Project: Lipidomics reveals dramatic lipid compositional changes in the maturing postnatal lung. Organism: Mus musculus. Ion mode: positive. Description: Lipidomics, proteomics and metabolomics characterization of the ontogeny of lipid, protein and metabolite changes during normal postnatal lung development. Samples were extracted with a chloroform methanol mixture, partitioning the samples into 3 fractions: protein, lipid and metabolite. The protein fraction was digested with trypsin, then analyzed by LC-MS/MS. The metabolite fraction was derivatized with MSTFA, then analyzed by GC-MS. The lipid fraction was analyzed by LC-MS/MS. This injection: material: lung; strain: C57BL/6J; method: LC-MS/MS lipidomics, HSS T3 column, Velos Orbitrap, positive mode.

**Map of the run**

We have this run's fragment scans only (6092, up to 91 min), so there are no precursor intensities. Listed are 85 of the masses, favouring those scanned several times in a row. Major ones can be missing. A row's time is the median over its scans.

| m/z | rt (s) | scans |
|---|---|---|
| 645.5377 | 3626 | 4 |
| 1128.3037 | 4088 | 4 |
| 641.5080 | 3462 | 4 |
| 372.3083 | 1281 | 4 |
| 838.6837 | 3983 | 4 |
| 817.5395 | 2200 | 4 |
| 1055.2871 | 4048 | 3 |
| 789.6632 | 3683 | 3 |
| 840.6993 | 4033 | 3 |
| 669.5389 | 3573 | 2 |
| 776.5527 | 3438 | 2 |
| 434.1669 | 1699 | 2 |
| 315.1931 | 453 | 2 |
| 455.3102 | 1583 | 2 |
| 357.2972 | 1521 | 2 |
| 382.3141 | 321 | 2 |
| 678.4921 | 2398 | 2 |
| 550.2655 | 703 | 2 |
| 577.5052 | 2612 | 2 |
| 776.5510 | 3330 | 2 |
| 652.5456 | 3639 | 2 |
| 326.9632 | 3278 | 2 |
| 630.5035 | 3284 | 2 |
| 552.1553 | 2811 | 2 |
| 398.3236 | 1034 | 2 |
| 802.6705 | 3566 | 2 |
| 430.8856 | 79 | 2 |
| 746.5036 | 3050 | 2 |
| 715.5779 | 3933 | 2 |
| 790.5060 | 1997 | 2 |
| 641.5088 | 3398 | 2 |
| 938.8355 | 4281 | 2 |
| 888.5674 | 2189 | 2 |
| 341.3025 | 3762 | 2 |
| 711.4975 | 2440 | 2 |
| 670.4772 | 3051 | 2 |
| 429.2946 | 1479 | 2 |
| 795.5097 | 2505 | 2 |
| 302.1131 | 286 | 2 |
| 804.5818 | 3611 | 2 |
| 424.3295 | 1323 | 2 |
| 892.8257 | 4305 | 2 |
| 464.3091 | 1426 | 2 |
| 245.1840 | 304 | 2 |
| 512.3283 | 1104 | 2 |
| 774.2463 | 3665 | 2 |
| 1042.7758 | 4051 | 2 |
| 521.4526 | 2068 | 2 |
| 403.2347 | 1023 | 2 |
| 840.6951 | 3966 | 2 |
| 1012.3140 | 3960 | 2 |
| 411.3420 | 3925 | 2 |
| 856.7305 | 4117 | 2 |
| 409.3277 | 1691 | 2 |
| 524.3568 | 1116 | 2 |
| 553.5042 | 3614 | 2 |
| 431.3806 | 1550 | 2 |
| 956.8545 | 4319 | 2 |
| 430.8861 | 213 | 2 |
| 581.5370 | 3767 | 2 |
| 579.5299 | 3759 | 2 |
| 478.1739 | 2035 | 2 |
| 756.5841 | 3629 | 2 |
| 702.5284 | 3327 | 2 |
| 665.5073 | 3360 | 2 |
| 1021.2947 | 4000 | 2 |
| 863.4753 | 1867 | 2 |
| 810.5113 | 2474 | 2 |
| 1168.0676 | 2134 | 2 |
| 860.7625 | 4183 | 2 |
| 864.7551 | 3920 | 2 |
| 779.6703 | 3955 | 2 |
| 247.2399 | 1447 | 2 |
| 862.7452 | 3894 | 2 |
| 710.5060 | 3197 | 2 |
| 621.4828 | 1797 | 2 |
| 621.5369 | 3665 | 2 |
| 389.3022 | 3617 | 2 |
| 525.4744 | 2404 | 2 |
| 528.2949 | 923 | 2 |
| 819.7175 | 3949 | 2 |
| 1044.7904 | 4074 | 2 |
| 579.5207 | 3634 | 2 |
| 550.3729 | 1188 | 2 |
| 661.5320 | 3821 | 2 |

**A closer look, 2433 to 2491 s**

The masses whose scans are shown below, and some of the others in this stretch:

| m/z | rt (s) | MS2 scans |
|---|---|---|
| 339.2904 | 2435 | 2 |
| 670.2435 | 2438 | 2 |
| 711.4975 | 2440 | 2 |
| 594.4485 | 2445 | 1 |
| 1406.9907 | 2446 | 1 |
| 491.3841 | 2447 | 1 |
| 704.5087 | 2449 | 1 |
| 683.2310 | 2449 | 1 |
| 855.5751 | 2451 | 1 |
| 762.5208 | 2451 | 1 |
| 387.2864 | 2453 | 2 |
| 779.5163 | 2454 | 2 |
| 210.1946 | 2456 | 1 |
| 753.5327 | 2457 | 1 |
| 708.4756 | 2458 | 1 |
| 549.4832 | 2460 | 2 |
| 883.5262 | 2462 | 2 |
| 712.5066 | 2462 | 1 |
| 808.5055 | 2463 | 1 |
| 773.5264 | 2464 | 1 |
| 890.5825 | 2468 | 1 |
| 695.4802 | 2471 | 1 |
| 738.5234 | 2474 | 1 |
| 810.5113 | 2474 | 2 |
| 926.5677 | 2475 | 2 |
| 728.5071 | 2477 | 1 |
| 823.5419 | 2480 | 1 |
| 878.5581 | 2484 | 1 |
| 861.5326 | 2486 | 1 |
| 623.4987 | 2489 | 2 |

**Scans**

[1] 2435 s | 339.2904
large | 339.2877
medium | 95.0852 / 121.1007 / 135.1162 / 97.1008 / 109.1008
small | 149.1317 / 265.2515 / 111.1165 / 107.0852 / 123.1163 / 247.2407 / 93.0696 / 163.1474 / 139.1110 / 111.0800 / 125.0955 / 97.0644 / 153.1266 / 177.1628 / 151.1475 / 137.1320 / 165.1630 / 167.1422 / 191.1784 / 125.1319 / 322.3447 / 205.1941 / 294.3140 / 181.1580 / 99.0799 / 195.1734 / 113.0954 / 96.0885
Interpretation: Fragments with one fitting formula: 167.1422 C11H19O+, 165.1630 C12H21+, 163.1474 C12H19+, 153.1266 C10H17O+, 151.1475 C11H19+, 149.1317 C11H17+, 139.1110 C9H15O+, 137.1320 C10H17+, 135.1162 C10H15+, 125.1319 C9H17+, 125.0955 C8H13O+, 123.1163 C9H15+, 121.1007 C9H13+, 111.1165 C8H15+, 111.0800 C7H11O+, 109.1008 C8H13+, 107.0852 C8H11+, 97.1008 C7H13+, 97.0644 C6H9O+, 95.0852 C7H11+, 93.0696 C7H9+.

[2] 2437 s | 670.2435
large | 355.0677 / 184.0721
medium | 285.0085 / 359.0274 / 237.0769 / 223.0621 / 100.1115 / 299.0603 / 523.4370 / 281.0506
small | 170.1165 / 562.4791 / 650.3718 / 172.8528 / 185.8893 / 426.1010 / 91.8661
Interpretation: Fragments with one fitting formula: 170.1165 C9H16NO2+, 100.1115 C6H14N+.

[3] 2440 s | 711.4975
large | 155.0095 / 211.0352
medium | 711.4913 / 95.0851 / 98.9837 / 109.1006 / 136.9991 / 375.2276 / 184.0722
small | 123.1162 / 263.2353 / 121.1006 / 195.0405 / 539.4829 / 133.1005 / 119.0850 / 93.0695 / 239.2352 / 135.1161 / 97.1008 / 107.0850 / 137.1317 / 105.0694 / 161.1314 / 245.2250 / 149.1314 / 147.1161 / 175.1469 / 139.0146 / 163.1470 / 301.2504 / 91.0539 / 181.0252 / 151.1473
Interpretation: Fragments with one fitting formula: 133.1005 C10H13+, 123.1162 C9H15+, 121.1006 C9H13+, 109.1006 C8H13+, 95.0851 C7H11+. Formula candidates: C38H72NaO10+, score 0.15.

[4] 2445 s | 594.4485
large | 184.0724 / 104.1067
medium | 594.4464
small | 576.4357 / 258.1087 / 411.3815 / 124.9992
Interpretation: Formula candidates: C38H60NO4+, score 0.60. The first would be C38H59NO4 as [M+H]+. If C38H60NO4+: fragments: 576.4357 C38H58NO3+, 104.1067 C5H14NO+.

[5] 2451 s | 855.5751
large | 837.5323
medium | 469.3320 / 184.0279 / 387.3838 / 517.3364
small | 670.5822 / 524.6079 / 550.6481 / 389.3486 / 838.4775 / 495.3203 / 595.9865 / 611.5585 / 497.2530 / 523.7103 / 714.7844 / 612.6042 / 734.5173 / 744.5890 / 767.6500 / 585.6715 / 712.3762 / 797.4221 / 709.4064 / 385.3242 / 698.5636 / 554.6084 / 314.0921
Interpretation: Best ion formula, uncertain: C46H84N2O10P+. Another ion of the same compound would help confirm this. Some main peaks are unassigned, so the spectrum may be mixed.

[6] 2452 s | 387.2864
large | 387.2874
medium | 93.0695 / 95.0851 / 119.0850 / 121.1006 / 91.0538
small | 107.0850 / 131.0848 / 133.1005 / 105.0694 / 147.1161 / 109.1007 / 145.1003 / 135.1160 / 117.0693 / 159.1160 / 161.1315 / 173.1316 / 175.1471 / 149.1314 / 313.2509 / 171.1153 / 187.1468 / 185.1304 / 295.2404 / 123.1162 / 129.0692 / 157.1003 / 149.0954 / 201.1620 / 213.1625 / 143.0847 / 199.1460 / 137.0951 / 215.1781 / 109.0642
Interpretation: Ion formula C25H39O3+; adduct and structure open. Confidence 0.99.
Assigned peaks: 91.0538: C7H7+; 93.0695: C7H9+; 95.0851: C7H11+; 105.0694: C8H9+; 107.0850: C8H11+; 109.0642: C7H9O+; 109.1007: C8H13+; 117.0693: C9H9+; 119.0850: C9H11+; 121.1006: C9H13+; 123.1162: C9H15+; 129.0692: C10H9+; 131.0848: C10H11+; 133.1005: C10H13+; 135.1160: C10H15+; 137.0951: C9H13O+; 143.0847: C11H11+; 145.1003: C11H13+; 147.1161: C11H15+; 149.0954: C10H13O+; 149.1314: C11H17+; 157.1003: C12H13+; 159.1160: C12H15+; 161.1315: C12H17+; 171.1153: C13H15+; 173.1316: C13H17+; 175.1471: C13H19+; 187.1468: C14H19+; 201.1620: C15H21+ (loss of C10H18O3); 213.1625: C16H21+ (loss of C9H18O3); 215.1781: C16H23+ (loss of C9H16O3); 295.2404: C22H31+ (loss of C3H8O3); 313.2509: C22H33O+ (loss of C3H6O2); 387.2874: C25H39O3+ (precursor)

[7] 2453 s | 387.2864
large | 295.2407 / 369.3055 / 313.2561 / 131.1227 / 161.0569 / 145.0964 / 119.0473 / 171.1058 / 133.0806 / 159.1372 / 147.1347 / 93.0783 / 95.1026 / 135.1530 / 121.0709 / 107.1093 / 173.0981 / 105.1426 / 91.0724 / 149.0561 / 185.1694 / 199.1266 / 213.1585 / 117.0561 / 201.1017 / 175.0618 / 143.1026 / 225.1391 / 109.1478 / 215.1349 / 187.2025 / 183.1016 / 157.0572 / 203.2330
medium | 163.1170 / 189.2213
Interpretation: Best ion formula, uncertain: C25H39O3+. Some main peaks are unassigned, so the spectrum may be mixed.

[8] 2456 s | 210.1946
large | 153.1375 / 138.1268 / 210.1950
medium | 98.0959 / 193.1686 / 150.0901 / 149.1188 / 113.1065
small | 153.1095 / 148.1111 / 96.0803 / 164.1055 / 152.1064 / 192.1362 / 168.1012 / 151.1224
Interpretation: C12H24N3+; most likely C12H23N3 as [M+H]+. No structure assigned. Confidence 0.85.
Assigned peaks: 96.0803: C6H10N+ (loss of C6H14N2); 98.0959: C6H12N+ (loss of C6H12N2); 113.1065: C6H13N2+ (loss of C6H11N); 138.1268: C9H16N+ (loss of C3H8N2); 149.1188: C10H15N+•; 153.1375: C9H17N2+ (loss of C3H7N); 193.1686: C12H21N2+ (loss of NH3); 210.1950: C12H24N3+ (precursor)

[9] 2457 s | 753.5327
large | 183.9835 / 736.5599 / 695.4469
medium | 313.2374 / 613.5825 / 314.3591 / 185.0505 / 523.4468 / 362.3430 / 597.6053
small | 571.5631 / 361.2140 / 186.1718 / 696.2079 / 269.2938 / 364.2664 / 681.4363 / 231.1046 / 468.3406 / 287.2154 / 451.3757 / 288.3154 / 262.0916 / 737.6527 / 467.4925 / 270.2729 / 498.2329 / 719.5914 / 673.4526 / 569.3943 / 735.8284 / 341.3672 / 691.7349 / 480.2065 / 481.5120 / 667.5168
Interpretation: Best ion formula, uncertain: C38H78N2O10P+. A better scan would help confirm this.

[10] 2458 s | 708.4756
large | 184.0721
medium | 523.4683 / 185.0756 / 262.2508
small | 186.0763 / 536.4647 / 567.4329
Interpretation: Lipid PS 30:0 (C36H70NO10P, [M+H]+); chains and positions are not fixed. Confidence 0.92.
Assigned peaks: 184.0721: C5H15NO4P+; 262.2508: C18H32N+; 523.4683: C33H63O4+ (loss of C3H8NO6P); 536.4647: C33H62NO4+ (loss of C3H9O6P)

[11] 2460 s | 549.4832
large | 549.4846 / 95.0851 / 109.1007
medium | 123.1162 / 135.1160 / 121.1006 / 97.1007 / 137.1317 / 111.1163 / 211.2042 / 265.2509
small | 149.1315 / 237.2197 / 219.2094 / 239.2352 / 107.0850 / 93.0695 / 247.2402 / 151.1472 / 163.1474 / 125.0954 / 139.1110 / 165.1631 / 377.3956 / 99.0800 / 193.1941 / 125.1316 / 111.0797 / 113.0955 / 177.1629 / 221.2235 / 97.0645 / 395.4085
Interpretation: Ion formula C35H65O4+; adduct and structure open. Confidence 0.99.
Assigned peaks: 93.0695: C7H9+; 95.0851: C7H11+; 97.1007: C7H13+; 99.0800: C6H11O+; 107.0850: C8H11+; 109.1007: C8H13+; 111.1163: C8H15+; 121.1006: C9H13+; 123.1162: C9H15+; 125.0954: C8H13O+; 125.1316: C9H17+; 135.1160: C10H15+; 137.1317: C10H17+; 139.1110: C9H15O+; 149.1315: C11H17+; 151.1472: C11H19+; 163.1474: C12H19+; 165.1631: C12H21+; 193.1941: C14H25+; 211.2042: C14H27O+; 219.2094: C16H27+; 237.2197: C16H29O+; 239.2352: C16H31O+; 247.2402: C18H31+; 265.2509: C18H33O+; 549.4846: C35H65O4+ (precursor)

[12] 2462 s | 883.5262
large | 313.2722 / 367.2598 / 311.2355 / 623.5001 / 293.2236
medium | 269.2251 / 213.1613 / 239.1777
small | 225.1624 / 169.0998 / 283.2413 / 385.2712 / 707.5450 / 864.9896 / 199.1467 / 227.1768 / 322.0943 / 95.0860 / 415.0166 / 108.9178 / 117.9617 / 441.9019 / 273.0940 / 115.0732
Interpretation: Lipid PI 38:6 (C47H79O13P, [M+H]+); chains and positions are not fixed. Confidence 0.94.
Assigned peaks: 169.0998: C13H13+; 199.1467: C15H19+; 225.1624: C17H21+; 239.1777: C18H23+; 269.2251: C20H29+; 283.2413: C21H31+; 311.2355: C22H31O+; 313.2722: C19H37O3+; 385.2712: C25H37O3+

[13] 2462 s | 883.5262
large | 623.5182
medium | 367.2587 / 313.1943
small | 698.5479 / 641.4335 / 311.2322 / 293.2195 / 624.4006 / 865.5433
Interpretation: Best ion formula, uncertain: C47H80O13P+. A better scan would help confirm this.

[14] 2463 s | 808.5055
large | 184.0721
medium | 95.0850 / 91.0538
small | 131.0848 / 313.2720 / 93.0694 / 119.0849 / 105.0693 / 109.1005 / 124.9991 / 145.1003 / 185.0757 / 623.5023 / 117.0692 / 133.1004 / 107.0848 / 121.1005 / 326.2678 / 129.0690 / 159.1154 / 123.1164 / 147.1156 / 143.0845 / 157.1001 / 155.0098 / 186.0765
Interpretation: C44H75NO10P+; most likely C44H74NO10P as [M+H]+. No structure assigned. Confidence 0.92.
Assigned peaks: 91.0538: C7H7+; 93.0694: C7H9+; 95.0850: C7H11+; 105.0693: C8H9+; 107.0848: C8H11+; 109.1005: C8H13+; 117.0692: C9H9+; 119.0849: C9H11+; 124.9991: C2H6O4P+; 131.0848: C10H11+; 133.1004: C10H13+; 145.1003: C11H13+; 184.0721: C5H15NO4P+; 313.2720: C19H37O3+; 623.5023: C41H67O4+ (loss of C3H8NO6P)

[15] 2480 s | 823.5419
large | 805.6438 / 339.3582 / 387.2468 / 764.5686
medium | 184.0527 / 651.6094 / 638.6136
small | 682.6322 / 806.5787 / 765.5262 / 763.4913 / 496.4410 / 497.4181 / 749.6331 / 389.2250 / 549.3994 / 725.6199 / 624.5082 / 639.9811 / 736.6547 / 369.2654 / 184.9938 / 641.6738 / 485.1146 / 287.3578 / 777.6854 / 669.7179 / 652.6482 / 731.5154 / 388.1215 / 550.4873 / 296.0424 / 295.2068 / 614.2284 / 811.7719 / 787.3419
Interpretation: Best ion formula, uncertain: C46H80O10P+. Another ion of the same compound would help confirm this. Some main peaks are unassigned, so the spectrum may be mixed.

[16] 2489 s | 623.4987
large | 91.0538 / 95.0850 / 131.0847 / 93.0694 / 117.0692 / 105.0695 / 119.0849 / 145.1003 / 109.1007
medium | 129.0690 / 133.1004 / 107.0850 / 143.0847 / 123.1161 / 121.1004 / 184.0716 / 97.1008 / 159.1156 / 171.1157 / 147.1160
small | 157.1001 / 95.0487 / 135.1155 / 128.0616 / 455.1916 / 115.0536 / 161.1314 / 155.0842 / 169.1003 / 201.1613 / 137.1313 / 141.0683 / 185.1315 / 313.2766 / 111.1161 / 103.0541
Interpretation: C41H67O4+; most likely C41H68O5 as [M+H-H2O]+. No structure assigned. Confidence 0.96.
Assigned peaks: 91.0538: C7H7+; 93.0694: C7H9+; 95.0487: C6H7O+; 95.0850: C7H11+; 97.1008: C7H13+; 105.0695: C8H9+; 107.0850: C8H11+; 109.1007: C8H13+; 115.0536: C9H7+; 117.0692: C9H9+; 119.0849: C9H11+; 121.1004: C9H13+; 123.1161: C9H15+; 129.0690: C10H9+; 131.0847: C10H11+; 133.1004: C10H13+; 135.1155: C10H15+; 137.1313: C10H17+; 141.0683: C11H9+; 143.0847: C11H11+; 145.1003: C11H13+; 147.1160: C11H15+; 155.0842: C12H11+; 157.1001: C12H13+; 159.1156: C12H15+; 161.1314: C12H17+; 169.1003: C13H13+; 171.1157: C13H15+; 185.1315: C14H17+

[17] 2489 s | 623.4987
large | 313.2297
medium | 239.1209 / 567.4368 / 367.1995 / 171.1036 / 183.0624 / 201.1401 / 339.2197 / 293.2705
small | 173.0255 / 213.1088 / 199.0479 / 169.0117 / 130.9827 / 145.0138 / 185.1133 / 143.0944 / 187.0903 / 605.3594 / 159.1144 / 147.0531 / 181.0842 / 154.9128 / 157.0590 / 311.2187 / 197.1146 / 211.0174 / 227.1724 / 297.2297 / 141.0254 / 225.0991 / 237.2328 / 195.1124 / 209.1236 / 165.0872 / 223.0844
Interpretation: Ion formula C41H67O4+; adduct and structure open. A better scan would help confirm this. Some main peaks are unassigned, so the spectrum may be mixed.

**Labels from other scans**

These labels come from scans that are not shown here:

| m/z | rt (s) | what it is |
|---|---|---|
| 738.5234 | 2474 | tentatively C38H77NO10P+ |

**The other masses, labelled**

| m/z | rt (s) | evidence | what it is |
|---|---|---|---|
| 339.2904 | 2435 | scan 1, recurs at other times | unassigned (perhaps background, or a peak's tail) |
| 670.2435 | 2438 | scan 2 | unassigned |
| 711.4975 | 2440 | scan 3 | unassigned |
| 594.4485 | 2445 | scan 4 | unassigned |
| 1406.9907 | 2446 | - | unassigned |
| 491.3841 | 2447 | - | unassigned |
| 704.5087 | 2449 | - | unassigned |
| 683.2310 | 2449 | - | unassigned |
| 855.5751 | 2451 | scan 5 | tentatively C46H84N2O10P+ (the spectrum may be mixed) |
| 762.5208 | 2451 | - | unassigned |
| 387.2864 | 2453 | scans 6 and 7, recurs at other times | C25H39O3+ (perhaps background, or a peak's tail) |
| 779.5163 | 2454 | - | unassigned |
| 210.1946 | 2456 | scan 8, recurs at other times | probably C12H23N3 [M+H]+ (perhaps background, or a peak's tail) |
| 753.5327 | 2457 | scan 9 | tentatively C38H78N2O10P+ |
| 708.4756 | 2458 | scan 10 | PS 30:0, C36H70NO10P [M+H]+ |
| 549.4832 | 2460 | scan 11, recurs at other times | C35H65O4+ (perhaps background, or a peak's tail) |
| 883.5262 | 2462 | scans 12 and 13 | PI 38:6, C47H79O13P [M+H]+ |
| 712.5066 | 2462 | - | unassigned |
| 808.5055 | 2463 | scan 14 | probably C44H74NO10P [M+H]+ |
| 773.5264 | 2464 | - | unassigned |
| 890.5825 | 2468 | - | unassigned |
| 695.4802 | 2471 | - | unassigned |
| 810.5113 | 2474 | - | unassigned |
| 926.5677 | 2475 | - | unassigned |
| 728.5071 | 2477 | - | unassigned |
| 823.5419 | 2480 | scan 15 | tentatively C46H80O10P+ (the spectrum may be mixed) |
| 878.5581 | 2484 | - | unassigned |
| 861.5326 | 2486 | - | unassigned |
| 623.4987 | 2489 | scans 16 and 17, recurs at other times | probably C41H68O5 [M+H-H2O]+ (perhaps background, or a peak's tail) |